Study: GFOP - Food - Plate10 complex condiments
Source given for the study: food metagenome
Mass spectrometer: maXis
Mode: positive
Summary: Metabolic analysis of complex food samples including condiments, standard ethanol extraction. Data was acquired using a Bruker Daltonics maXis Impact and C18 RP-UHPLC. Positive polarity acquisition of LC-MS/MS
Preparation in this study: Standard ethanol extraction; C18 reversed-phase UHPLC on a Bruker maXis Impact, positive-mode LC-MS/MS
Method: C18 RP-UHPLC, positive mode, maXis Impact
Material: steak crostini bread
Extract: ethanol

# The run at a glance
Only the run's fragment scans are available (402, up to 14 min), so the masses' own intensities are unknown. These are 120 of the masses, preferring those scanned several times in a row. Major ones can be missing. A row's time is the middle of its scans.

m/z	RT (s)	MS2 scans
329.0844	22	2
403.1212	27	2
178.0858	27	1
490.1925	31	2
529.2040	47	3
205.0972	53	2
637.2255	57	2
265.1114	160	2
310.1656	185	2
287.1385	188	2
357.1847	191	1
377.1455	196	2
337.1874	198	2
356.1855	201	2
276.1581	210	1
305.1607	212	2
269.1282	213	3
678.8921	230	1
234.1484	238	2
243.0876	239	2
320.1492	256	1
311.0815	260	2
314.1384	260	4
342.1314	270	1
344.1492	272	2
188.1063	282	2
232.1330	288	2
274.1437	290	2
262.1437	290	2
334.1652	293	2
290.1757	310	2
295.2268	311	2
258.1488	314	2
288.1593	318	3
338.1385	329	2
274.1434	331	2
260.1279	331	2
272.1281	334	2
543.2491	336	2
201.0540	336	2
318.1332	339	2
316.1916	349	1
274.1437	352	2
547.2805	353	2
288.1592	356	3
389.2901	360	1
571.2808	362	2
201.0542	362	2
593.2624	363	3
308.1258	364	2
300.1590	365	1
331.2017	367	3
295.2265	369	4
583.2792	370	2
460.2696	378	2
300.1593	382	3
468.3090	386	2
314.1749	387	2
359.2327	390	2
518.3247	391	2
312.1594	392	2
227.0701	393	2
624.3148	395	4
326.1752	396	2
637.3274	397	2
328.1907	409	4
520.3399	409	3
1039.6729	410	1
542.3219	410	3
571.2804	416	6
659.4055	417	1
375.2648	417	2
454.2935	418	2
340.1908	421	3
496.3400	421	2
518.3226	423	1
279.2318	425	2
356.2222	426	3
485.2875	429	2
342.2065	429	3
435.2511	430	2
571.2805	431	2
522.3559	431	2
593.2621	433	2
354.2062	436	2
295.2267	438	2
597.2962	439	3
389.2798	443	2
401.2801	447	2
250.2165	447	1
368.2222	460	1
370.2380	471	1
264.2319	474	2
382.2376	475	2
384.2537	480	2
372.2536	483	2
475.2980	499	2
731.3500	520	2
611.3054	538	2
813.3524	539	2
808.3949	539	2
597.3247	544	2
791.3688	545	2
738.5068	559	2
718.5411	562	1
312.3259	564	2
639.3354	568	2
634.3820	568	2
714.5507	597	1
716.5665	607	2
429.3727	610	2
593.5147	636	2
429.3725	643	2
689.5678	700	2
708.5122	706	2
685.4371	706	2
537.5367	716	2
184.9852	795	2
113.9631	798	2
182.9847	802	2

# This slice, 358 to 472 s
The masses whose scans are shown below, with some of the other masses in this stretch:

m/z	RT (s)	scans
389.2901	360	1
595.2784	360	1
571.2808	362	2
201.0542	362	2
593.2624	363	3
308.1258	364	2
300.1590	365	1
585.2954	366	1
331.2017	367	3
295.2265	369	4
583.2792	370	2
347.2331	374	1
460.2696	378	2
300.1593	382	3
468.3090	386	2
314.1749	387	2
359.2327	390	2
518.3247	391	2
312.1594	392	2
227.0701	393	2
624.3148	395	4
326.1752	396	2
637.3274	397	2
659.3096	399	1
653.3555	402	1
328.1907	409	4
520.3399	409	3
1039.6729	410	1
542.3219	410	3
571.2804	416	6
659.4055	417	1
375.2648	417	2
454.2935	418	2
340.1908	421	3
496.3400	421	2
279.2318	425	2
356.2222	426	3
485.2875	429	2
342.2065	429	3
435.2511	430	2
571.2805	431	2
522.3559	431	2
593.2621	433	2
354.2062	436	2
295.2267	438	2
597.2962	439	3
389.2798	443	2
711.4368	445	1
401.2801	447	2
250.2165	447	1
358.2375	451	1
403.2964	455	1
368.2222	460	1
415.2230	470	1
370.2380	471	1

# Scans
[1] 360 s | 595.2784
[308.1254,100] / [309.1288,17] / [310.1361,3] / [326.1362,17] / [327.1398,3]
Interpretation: Likely formula C34H40N2O6 ([M+Na]+, ion C34H40N2NaO6+). This ion alone may not settle the call. Estimated probability 0.80.
Fragment ions:
- 326.1362 C17H21NNaO4+
- 308.1254 C17H19NNaO3+

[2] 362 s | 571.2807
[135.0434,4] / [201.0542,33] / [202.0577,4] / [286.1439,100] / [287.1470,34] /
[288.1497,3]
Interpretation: The ion is C34H39N2O6+. Estimated probability 1.00. Class: Benzodioxoles.
Fragment ions:
- 286.1439 C17H20NO3+
- 201.0542 C12H9O3+

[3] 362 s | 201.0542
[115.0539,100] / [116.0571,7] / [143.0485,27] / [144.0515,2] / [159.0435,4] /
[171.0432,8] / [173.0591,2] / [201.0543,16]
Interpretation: The ion is C12H9O3+. Estimated probability 1.00. Class: Benzodioxoles.
Fragment ions:
- 201.0543 C12H9O3+ precursor
- 171.0432 C11H7O2+ loss of CH2O
- 159.0435 C10H7O2+ loss of C2H2O
- 143.0485 C10H7O+ loss of C2H2O2
- 115.0539 C9H7+ loss of C3H2O3

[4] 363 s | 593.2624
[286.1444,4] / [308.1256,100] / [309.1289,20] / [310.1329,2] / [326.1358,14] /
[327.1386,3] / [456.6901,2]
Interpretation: The ion is C34H38N2NaO6+. Estimated probability 0.96.
Fragment ions:
- 326.1358 C17H21NNaO4+
- 308.1256 C17H19NNaO3+

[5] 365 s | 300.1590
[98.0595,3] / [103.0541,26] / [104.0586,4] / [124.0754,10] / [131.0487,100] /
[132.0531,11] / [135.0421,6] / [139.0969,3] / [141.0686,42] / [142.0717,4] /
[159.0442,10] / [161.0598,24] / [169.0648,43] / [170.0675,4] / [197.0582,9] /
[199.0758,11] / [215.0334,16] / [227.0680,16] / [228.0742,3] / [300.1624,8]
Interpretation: Likely formula C18H21NO3 ([M+H]+, ion C18H22NO3+). Estimated probability 0.97. Class: Benzodioxoles.
Fragment ions:
- 199.0758 C13H11O2+
- 197.0582 C13H9O2+
- 169.0648 C12H9O+
- 161.0598 C10H9O2+
- 159.0442 C10H7O2+
- 141.0686 C11H9+
- 131.0487 C9H7O+
- 124.0754 C7H10NO+
- 103.0541 C8H7+
Ranked candidates for C18H21NO3 [M+H]+:
- CC(C)CNC(=O)C=CC=CC=Cc1ccc2c(c1)OCO2 (in silico) 0.19
- something else 0.81

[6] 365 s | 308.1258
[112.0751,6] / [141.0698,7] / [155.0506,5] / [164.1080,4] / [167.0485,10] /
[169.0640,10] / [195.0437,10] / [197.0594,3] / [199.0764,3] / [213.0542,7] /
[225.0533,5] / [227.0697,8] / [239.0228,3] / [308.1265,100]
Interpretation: Best ion formula, uncertain: C17H19NNaO3+. Estimated probability 0.76.
Fragment ions:
- 308.1265 C17H19NNaO3+ precursor
- 227.0697 C14H11O3+ loss of C3H8NNa
- 225.0533 C14H9O3+
- 213.0542 C13H9O3+ loss of C4H10NNa
- 197.0594 C13H9O2+
- 195.0437 C13H7O2+
- 169.0640 C12H9O+
- 167.0485 C12H7O+
- 141.0698 C11H9+
- 112.0751 C6H10NO+

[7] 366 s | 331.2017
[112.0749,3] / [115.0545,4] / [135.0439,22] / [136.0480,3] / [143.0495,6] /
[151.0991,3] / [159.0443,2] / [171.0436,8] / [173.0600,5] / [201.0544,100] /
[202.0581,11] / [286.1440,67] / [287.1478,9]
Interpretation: Likely formula C19H26N2O3 ([M+H]+, ion C19H27N2O3+). Estimated probability 0.99. Class: Benzodioxoles.
Fragment ions:
- 286.1440 C17H20NO3+ loss of C2H7N
- 201.0544 C12H9O3+
- 173.0600 C11H9O2+
- 171.0436 C11H7O2+
- 143.0495 C10H7O+
- 135.0439 C8H7O2+
- 115.0545 C9H7+

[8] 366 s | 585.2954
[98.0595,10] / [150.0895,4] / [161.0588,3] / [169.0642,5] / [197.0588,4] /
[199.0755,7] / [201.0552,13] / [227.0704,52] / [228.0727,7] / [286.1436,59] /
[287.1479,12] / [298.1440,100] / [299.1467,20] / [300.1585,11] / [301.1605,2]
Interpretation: The ion is C35H41N2O6+. Estimated probability 0.93. Class: Benzodioxoles.
Fragment ions:
- 300.1585 C18H22NO3+
- 298.1440 C18H20NO3+
- 286.1436 C17H20NO3+
- 227.0704 C14H11O3+
- 199.0755 C13H11O2+
- 197.0588 C13H9O2+
- 169.0642 C12H9O+
- 98.0595 C5H8NO+

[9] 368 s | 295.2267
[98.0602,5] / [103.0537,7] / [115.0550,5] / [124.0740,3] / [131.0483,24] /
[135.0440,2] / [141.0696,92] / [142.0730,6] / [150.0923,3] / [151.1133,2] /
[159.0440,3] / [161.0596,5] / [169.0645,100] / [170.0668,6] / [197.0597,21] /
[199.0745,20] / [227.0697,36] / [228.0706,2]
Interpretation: The ion is C18H31O3+. A better scan would help confirm this. Much of the strong signal is not assigned to this ion.

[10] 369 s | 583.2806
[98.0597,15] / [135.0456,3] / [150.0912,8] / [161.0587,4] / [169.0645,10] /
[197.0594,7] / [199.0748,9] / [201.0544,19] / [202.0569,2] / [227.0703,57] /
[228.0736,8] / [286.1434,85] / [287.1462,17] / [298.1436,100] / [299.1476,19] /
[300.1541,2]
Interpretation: The ion is C35H39N2O6+. Estimated probability 0.94.
Fragment ions:
- 298.1436 C18H20NO3+
- 286.1434 C17H20NO3+
- 227.0703 C14H11O3+
- 201.0544 C12H9O3+
- 199.0748 C13H11O2+
- 197.0594 C13H9O2+
- 169.0645 C12H9O+
- 150.0912 C9H12NO+
- 98.0597 C5H8NO+

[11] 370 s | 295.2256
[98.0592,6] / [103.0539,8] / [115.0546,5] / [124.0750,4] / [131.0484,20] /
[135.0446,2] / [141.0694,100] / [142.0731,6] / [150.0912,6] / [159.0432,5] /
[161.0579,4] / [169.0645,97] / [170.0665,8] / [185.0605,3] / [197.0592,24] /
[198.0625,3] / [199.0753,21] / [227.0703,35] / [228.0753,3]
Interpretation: Best ion formula, uncertain: C18H31O3+. A better scan would help confirm this. Much of the strong signal is not assigned to this ion.

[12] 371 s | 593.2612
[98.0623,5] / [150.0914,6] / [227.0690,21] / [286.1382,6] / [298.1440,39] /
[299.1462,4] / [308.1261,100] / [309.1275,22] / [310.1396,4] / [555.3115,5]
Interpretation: Best ion formula, uncertain: C34H38N2NaO6+. A better scan would help confirm this. Estimated probability 0.78.
Fragment ions:
- 310.1396 C17H21NNaO3+
- 298.1440 C18H20NO3+
- 227.0690 C14H11O3+
- 150.0914 C9H12NO+

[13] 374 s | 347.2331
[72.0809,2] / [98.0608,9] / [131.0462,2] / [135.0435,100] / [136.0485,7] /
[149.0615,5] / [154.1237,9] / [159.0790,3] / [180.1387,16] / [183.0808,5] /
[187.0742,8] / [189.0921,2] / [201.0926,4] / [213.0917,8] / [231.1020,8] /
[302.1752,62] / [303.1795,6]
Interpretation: Likely formula C20H30N2O3 ([M+H]+, ion C20H31N2O3+). Estimated probability 0.78. Class: Benzodioxoles.
Fragment ions:
- 302.1752 C18H24NO3+ loss of C2H7N
- 231.1020 C14H15O3+
- 187.0742 C12H11O2+
- 183.0808 C13H11O+
- 180.1387 C11H18NO+
- 135.0435 C8H7O2+

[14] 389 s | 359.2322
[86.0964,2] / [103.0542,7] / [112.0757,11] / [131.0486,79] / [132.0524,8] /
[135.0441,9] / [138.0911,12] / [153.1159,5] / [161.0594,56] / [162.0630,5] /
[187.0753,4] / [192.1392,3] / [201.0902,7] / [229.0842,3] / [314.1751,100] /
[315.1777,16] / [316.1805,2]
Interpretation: Small ions: 138.0911 C8H12NO+, 112.0757 C6H10NO+, 103.0542 C8H7+. Formula candidates: C21H31N2O3+, score 0.40. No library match.

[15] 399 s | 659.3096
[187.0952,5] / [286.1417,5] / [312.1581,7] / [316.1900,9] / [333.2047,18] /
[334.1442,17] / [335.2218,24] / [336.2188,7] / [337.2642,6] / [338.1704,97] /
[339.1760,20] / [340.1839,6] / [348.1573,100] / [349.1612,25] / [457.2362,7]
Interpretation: Formula candidates: C39H44N2NaO6+, score 0.09. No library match.

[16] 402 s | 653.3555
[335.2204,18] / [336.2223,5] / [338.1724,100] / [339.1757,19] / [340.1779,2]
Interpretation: Best ion formula, uncertain: C38H50N2NaO6+. Estimated probability 0.51.
Fragment ions:
- 338.1724 C19H25NNaO3+
- 335.2204 C20H31O4+

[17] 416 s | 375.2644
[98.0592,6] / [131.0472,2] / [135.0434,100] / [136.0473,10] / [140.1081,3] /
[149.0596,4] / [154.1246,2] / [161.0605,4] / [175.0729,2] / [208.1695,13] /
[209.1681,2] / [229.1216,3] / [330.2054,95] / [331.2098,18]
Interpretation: Likely formula C22H34N2O3 ([M+H]+, ion C22H35N2O3+). Estimated probability 0.77. Class: Benzodioxoles.
Fragment ions:
- 330.2054 C20H28NO3+ loss of C2H7N
- 208.1695 C13H22NO+
- 135.0434 C8H7O2+
- 98.0592 C5H8NO+

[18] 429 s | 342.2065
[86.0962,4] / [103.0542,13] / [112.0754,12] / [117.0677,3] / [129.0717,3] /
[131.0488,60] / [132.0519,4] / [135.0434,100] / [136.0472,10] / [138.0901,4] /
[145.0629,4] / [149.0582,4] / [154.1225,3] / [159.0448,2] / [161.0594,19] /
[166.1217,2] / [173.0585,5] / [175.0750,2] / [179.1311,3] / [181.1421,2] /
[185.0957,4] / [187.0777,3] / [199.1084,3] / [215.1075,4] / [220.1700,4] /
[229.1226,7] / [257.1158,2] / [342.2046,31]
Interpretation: The ion is C21H28NO3+. Estimated probability 1.00. Class: Benzodioxoles.
Fragment ions:
- 342.2046 C21H28NO3+ precursor
- 229.1226 C15H17O2+
- 185.0957 C13H13O+
- 173.0585 C11H9O2+
- 161.0594 C10H9O2+
- 138.0901 C8H12NO+
- 135.0434 C8H7O2+
- 131.0488 C9H7O+
- 112.0754 C6H10NO+
- 103.0542 C8H7+

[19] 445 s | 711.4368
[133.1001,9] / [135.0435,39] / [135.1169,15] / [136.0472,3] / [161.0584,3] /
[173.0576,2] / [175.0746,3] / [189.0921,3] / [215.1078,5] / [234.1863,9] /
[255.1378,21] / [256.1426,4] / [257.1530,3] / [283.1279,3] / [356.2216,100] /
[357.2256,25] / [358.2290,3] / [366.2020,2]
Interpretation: Possibly a dimer of the ion at 356.2216. Small ions: 135.1169 C10H15+, 133.1001 C10H13+. Formula: undetermined. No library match.

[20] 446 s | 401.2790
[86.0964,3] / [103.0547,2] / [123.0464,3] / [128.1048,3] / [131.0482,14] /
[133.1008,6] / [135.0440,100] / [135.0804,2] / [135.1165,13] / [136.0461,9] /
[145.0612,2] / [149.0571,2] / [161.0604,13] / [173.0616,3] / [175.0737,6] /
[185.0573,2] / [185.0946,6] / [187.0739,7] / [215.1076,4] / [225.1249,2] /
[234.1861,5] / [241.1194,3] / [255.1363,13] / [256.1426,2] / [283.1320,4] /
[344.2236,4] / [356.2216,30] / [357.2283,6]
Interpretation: The ion is C24H37N2O3+. Estimated probability 0.96. Class: Benzodioxoles.
Fragment ions:
- 356.2216 C22H30NO3+ loss of C2H7N
- 255.1363 C17H19O2+
- 187.0739 C12H11O2+
- 135.1165 C10H15+
- 135.0440 C8H7O2+
- 133.1008 C10H13+
- 131.0482 C9H7O+

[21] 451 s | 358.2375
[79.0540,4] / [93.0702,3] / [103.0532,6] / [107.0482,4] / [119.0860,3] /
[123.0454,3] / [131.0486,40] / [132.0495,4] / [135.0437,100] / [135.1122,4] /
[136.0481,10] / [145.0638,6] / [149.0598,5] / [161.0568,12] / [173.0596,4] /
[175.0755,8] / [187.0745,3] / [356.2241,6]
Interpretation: The ion is C22H32NO3+. Estimated probability 1.00. Class: Benzodioxoles.
Fragment ions:
- 175.0755 C11H11O2+
- 149.0598 C9H9O2+
- 145.0638 C10H9O+
- 135.0437 C8H7O2+
- 131.0486 C9H7O+
- 107.0482 C7H7O+
- 103.0532 C8H7+

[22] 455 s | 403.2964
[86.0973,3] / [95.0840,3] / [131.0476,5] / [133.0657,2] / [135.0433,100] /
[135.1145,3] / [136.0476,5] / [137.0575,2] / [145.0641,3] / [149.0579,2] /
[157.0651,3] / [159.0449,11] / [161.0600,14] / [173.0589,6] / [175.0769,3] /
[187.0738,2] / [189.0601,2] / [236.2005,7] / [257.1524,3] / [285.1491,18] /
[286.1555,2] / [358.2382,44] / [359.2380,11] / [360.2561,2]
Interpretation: Best ion formula, uncertain: C24H39N2O3+. Estimated probability 0.71. Class: Benzodioxoles.
Fragment ions:
- 358.2382 C22H32NO3+ loss of C2H7N
- 236.2005 C15H26NO+
- 173.0589 C11H9O2+
- 161.0600 C10H9O2+
- 135.0433 C8H7O2+
Ranked candidates for C24H35NO3 [M+NH4]+:
- CC(C)CNC(=O)C=CCCCCCCCCC=Cc1ccc2c(c1)OCO2 0.17
- something else 0.83

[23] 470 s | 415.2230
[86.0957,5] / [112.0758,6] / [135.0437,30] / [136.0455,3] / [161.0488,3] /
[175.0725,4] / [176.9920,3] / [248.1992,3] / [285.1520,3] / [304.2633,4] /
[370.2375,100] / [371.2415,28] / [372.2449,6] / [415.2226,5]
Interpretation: Small ions: 112.0758 C6H10NO+, 86.0957 C5H12N+. Formula: undetermined. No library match.

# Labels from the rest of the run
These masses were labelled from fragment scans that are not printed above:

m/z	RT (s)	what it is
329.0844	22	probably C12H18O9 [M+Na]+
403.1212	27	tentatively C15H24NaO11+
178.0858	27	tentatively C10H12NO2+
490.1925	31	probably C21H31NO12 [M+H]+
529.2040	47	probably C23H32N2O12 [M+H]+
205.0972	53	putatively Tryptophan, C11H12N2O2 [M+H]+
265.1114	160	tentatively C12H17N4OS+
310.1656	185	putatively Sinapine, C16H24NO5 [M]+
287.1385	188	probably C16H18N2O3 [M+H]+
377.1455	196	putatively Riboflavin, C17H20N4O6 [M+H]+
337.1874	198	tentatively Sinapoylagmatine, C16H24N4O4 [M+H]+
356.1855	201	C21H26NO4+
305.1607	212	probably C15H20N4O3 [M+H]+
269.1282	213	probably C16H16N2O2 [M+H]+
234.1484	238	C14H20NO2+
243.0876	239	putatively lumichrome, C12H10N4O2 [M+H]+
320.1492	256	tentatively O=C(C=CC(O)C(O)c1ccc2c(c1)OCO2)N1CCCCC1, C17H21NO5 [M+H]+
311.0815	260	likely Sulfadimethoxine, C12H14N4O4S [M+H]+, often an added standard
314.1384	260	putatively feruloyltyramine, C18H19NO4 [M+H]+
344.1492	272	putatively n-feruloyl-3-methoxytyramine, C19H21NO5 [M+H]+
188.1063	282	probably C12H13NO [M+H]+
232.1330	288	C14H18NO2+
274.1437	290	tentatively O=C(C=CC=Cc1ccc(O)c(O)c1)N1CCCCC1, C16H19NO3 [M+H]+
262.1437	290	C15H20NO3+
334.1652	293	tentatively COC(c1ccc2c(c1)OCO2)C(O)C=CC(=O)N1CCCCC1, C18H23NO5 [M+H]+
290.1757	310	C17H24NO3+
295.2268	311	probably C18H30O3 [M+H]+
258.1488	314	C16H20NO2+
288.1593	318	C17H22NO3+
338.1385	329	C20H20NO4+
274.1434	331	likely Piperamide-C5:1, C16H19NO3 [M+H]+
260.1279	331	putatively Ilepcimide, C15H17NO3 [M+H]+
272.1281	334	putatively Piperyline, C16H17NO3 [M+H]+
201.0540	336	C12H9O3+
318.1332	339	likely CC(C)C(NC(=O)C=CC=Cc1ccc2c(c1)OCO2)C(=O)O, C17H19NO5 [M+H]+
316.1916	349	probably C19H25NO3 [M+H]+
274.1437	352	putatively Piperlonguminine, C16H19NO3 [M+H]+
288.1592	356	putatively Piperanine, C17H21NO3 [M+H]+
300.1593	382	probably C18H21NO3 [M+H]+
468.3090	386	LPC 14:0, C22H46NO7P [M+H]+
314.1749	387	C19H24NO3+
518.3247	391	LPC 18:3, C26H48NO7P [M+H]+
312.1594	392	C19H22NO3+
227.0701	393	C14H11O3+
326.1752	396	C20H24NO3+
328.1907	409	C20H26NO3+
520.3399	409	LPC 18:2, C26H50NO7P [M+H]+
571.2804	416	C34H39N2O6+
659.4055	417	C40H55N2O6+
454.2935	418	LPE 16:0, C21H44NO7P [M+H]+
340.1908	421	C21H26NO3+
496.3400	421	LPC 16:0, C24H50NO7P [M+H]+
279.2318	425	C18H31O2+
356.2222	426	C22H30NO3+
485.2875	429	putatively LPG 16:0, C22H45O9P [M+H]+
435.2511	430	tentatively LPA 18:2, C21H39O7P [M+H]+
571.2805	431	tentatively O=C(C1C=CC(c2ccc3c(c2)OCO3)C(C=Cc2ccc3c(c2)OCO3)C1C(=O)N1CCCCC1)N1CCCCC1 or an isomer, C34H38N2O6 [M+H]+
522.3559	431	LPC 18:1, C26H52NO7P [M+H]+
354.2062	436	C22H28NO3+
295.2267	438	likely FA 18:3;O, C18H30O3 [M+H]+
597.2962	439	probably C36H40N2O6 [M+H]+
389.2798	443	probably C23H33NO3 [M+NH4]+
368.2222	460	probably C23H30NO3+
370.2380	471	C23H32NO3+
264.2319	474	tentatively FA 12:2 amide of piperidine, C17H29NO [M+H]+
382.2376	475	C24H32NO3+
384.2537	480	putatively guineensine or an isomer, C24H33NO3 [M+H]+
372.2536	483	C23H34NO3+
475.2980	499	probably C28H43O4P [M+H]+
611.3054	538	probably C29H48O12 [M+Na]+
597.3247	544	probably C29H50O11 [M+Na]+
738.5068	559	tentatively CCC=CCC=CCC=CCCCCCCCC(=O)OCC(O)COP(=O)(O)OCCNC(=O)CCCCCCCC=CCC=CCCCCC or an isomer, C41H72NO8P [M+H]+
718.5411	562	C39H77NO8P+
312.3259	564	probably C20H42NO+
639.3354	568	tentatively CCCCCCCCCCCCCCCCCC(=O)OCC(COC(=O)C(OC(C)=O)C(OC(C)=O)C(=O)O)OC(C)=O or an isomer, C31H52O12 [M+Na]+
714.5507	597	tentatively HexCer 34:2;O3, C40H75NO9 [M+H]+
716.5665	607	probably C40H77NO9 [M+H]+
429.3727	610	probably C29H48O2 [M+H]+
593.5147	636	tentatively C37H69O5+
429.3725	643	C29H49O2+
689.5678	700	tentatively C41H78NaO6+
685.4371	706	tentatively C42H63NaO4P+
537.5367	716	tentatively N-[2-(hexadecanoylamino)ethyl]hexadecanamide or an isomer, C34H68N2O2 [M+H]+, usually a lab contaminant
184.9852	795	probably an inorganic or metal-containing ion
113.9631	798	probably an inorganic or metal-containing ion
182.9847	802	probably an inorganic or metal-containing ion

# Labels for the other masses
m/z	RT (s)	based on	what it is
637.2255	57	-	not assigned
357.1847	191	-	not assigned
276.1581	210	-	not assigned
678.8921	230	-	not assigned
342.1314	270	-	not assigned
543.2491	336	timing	probably [2M+H]+ of the molecule that gives 272.1281 (putatively Piperyline)
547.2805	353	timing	probably [2M+H]+ of the molecule that gives 274.1437 (putatively Piperlonguminine)
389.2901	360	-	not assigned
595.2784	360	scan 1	probably C34H40N2O6 [M+Na]+
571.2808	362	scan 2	C34H39N2O6+
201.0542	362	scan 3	C12H9O3+
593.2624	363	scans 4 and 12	C34H38N2NaO6+
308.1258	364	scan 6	tentatively C17H19NNaO3+
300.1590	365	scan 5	probably C18H21NO3 [M+H]+
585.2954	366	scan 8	C35H41N2O6+
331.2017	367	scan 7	probably C19H26N2O3 [M+H]+
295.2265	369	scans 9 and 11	probably C18H31O3+ (the spectrum may be mixed)
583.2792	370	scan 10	C35H39N2O6+
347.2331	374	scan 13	probably C20H30N2O3 [M+H]+
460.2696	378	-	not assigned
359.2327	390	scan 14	not assigned
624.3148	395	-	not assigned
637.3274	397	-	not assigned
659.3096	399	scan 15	not assigned
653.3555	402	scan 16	tentatively C38H50N2NaO6+
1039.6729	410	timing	probably [2M+H]+ of the molecule that gives 520.3399 (LPC 18:2)
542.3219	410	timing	probably [M+Na]+ of the molecule that gives 520.3399 (LPC 18:2)
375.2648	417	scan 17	probably C22H34N2O3 [M+H]+
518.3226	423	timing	probably [M+Na]+ of the molecule that gives 496.3400 (LPC 16:0)
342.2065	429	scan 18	C21H28NO3+
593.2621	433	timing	probably [M+Na]+ of the molecule that gives 571.2805 (C34H38N2O6)
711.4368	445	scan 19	not assigned
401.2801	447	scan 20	C24H37N2O3+
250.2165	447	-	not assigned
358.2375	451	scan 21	C22H32NO3+
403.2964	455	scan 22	tentatively C24H39N2O3+
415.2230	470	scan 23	not assigned
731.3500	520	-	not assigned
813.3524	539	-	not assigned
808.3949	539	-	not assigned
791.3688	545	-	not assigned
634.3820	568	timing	probably [M+NH4]+ of the molecule that gives 639.3354 (C31H52O12)
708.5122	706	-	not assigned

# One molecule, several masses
- At 334 s, 2 masses probably come from one molecule, putatively Piperyline (C16H17NO3): 272.1281 [M+H]+ and 543.2491 [2M+H]+.
- At 352 s, 2 masses probably come from one molecule, putatively Piperlonguminine (C16H19NO3): 274.1437 [M+H]+ and 547.2805 [2M+H]+.
- At 409 s, 3 masses probably come from one molecule, LPC 18:2 (C26H50NO7P): 520.3399 [M+H]+, 542.3219 [M+Na]+ and 1039.6729 [2M+H]+.
- At 421 s, 2 masses probably come from one molecule, LPC 16:0 (C24H50NO7P): 496.3400 [M+H]+ and 518.3226 [M+Na]+.
- At 431 s, 2 masses probably come from one molecule, tentatively O=C(C1C=CC(c2ccc3c(c2)OCO3)C(C=Cc2ccc3c(c2)OCO3)C1C(=O)N1CCCCC1)N1CCCCC1 or an isomer (C34H38N2O6): 571.2805 [M+H]+ and 593.2621 [M+Na]+.
- At 568 s, 2 masses probably come from one molecule, tentatively CCCCCCCCCCCCCCCCCC(=O)OCC(COC(=O)C(OC(C)=O)C(OC(C)=O)C(=O)O)OC(C)=O or an isomer (C31H52O12): 639.3354 [M+Na]+ and 634.3820 [M+NH4]+.